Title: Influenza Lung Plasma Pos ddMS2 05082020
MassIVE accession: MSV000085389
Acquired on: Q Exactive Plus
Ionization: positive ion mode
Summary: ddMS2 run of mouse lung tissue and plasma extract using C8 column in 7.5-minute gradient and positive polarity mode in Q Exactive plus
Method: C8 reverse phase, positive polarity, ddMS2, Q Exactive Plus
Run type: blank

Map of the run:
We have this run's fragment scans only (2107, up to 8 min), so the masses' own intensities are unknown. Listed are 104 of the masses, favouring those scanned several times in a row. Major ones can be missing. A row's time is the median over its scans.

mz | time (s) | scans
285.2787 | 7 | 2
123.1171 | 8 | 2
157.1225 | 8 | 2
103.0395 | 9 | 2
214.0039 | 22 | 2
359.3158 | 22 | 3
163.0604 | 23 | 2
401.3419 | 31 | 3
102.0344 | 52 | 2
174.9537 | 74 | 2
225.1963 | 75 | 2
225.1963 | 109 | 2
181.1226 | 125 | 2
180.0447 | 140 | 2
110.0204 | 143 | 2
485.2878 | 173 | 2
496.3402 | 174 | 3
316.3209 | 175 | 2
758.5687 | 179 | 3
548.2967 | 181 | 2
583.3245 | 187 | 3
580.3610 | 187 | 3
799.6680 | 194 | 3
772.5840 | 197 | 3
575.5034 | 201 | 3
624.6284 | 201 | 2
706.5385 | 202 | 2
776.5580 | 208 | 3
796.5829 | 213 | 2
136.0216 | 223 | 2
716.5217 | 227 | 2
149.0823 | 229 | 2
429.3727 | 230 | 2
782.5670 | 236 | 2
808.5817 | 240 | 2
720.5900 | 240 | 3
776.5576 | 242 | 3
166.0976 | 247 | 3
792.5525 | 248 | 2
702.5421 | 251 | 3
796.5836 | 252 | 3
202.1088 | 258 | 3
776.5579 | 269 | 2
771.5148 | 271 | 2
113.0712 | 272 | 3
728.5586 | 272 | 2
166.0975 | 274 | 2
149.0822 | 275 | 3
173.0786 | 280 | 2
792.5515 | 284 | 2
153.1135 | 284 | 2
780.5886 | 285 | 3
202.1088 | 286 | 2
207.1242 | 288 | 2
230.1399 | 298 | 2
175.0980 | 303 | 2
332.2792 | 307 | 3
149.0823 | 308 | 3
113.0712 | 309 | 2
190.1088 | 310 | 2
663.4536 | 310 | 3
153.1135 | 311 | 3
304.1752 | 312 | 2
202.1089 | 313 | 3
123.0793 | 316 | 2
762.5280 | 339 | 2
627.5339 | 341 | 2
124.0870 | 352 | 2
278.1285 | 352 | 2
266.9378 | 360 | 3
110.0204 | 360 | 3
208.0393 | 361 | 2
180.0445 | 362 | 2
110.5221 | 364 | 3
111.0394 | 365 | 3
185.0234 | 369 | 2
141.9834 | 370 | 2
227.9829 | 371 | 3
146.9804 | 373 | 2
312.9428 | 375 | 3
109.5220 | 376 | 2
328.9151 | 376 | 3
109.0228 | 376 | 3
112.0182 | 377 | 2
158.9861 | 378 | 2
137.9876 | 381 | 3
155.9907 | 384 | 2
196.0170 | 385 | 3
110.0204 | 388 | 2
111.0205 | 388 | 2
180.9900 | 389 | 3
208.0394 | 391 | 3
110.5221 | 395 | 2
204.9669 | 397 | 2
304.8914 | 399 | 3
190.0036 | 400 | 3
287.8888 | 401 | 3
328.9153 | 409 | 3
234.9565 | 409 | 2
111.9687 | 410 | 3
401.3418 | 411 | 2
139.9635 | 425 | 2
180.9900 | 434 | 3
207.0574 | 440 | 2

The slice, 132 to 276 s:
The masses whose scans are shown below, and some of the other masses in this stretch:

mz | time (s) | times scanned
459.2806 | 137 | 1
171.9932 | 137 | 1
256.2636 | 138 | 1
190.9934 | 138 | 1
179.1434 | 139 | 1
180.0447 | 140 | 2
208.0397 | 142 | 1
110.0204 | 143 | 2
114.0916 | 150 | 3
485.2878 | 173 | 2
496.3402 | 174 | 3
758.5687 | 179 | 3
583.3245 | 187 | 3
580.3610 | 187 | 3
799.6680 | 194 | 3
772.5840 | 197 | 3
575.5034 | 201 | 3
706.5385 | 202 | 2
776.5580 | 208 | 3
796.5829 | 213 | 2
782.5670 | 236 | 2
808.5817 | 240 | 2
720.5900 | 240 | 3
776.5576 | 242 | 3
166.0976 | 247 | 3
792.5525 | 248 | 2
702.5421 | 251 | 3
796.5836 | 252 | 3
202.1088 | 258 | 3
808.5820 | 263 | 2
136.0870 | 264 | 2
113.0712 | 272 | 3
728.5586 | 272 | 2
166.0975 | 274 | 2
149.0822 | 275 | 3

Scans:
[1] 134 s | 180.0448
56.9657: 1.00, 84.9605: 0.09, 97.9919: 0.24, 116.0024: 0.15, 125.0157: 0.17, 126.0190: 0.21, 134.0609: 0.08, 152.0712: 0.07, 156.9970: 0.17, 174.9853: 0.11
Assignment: Probably not a sample metabolite as such: calcium adduct ion, CaC6H10N3O+. This scan alone may not settle the call. Confidence 0.88.

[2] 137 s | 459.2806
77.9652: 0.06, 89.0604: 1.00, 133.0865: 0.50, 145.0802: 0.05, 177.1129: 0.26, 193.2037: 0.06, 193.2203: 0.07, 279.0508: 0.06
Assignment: [M+H]+ of C20H42O11, probably decaethylene glycol, OCCOCCOCCOCCOCCOCCOCCOCCOCCOCCO. Confidence 0.89.
Chance of each structure for C20H42O11 [M+H]+: decaethylene glycol, OCCOCCOCCOCCOCCOCCOCCOCCOCCOCCO, p=89%; none of these, p=11%

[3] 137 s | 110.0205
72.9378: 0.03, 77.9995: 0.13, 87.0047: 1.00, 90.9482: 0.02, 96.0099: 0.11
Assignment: Likely inorganic or metal-containing ion. This scan alone may not settle the call. Confidence 0.90.

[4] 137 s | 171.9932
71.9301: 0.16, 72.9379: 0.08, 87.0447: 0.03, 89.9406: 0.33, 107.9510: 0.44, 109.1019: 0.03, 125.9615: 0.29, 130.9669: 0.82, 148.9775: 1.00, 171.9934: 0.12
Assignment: Likely inorganic or metal-containing ion. Confidence 0.80.

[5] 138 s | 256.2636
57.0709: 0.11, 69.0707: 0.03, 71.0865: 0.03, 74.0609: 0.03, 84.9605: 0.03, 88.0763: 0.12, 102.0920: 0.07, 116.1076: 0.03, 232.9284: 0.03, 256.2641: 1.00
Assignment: [M+H]+ of C16H33NO; a weak lead is Palmitamide, CCCCCCCCCCCCCCCC(N)=O or something close to it. Confidence 0.58.
Chance of each structure for C16H33NO [M+H]+: Palmitamide, CCCCCCCCCCCCCCCC(N)=O, p=34%; none of these, p=66%

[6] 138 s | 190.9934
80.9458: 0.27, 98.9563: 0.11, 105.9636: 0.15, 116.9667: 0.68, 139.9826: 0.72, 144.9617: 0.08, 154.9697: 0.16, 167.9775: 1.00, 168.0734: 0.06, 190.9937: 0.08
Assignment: Likely inorganic or metal-containing ion. Confidence 0.80.

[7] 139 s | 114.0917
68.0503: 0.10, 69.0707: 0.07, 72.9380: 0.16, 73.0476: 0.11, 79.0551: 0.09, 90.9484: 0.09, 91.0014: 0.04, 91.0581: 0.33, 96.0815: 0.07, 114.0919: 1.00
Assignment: Fragment formulas: 96.0815 C6H10N+, 79.0551 C6H7+, 69.0707 C5H9+, 68.0503 C4H6N+. Ion C6H12NO+, likely [M+H]+ of C6H11NO; structure open.

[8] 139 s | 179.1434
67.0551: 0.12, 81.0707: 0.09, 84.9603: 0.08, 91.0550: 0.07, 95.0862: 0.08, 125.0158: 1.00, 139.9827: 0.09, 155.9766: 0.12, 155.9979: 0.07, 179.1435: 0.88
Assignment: The ion is C12H19O+.

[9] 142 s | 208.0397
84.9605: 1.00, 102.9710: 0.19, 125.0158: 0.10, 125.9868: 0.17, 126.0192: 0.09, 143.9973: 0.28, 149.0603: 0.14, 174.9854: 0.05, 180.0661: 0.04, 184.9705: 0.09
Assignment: Likely inorganic or metal-containing ion. Confidence 0.80.

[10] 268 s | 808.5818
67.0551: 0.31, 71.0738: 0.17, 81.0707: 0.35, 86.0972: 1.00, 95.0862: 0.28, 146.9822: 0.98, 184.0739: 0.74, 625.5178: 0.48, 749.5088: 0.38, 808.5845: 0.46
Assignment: Best ion formula, uncertain: C44H84NNaO8P+. Confidence 0.52.

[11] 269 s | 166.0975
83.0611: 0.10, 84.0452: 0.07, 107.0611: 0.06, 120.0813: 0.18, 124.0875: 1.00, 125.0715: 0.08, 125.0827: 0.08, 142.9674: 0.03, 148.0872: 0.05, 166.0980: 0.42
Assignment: Fragment formulas: 125.0715 C6H9N2O+, 124.0875 C6H10N3+, 83.0611 C4H7N2+. Ion C8H12N3O+, likely [M+H]+ of C8H11N3O; structure open. Confidence 0.87.
Chance of each structure for C8H11N3O [M+H]+: N-(2,5-dimethylpyrimidin-4-yl)acetamide, CC(=O)Nc1nc(C)ncc1C (in silico), p=9%; CC(=O)Nc1cnc(C)nc1C (in silico), p=4%; CC(=O)Nc1nc(C)cnc1C (in silico), p=4%; none of these, p=83%

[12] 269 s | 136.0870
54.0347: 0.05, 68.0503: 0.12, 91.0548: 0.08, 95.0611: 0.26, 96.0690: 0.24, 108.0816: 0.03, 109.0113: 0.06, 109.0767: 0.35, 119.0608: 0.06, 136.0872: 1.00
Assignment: The ion is C7H10N3+. Confidence 1.00.

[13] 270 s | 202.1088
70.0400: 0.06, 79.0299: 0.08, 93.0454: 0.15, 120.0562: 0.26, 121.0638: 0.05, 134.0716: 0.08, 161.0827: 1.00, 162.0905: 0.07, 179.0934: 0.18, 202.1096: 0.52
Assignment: Assigned ions: 161.0827 C8H9N4+, 134.0716 C7H8N3+, 120.0562 C6H6N3+, 93.0454 C5H5N2+. The ion is C10H12N5+. Confidence 0.99.

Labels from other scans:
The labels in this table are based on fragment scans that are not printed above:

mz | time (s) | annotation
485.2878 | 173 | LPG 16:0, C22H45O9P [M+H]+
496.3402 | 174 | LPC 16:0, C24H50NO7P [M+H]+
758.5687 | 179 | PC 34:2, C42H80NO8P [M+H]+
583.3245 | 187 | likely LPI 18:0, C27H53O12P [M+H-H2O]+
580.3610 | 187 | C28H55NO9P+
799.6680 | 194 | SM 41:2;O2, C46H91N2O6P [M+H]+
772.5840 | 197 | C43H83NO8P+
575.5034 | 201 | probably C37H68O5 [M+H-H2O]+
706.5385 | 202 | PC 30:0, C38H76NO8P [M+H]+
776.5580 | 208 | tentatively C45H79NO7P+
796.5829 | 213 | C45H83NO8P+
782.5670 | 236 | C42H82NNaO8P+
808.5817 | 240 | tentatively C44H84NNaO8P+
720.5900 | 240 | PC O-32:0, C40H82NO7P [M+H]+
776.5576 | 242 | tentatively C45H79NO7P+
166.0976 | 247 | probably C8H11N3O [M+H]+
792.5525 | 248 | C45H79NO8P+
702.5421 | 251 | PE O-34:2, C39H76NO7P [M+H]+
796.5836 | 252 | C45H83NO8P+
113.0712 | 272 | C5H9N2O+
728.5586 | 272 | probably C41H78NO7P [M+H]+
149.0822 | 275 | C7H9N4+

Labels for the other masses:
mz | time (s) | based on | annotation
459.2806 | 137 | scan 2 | likely decaethylene glycol, C20H42O11 [M+H]+, usually a lab contaminant
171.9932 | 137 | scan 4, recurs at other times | probably an inorganic or metal-containing ion (perhaps background, or a peak's tail)
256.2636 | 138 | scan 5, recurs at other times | tentatively Palmitamide or an isomer, C16H33NO [M+H]+, usually a lab contaminant (perhaps background, or a peak's tail)
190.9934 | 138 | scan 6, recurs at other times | probably an inorganic or metal-containing ion (perhaps background, or a peak's tail)
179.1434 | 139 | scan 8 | probably C12H19O+
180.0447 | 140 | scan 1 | probably a calcium adduct ion
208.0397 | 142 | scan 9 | probably an inorganic or metal-containing ion
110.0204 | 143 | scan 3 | probably an inorganic or metal-containing ion
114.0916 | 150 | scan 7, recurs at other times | probably C6H11NO [M+H]+ (perhaps background, or a peak's tail)
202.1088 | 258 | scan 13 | C10H12N5+
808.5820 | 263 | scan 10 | tentatively C44H84NNaO8P+
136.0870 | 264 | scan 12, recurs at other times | C7H10N3+ (perhaps background, or a peak's tail)
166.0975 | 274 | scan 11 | probably C8H11N3O [M+H]+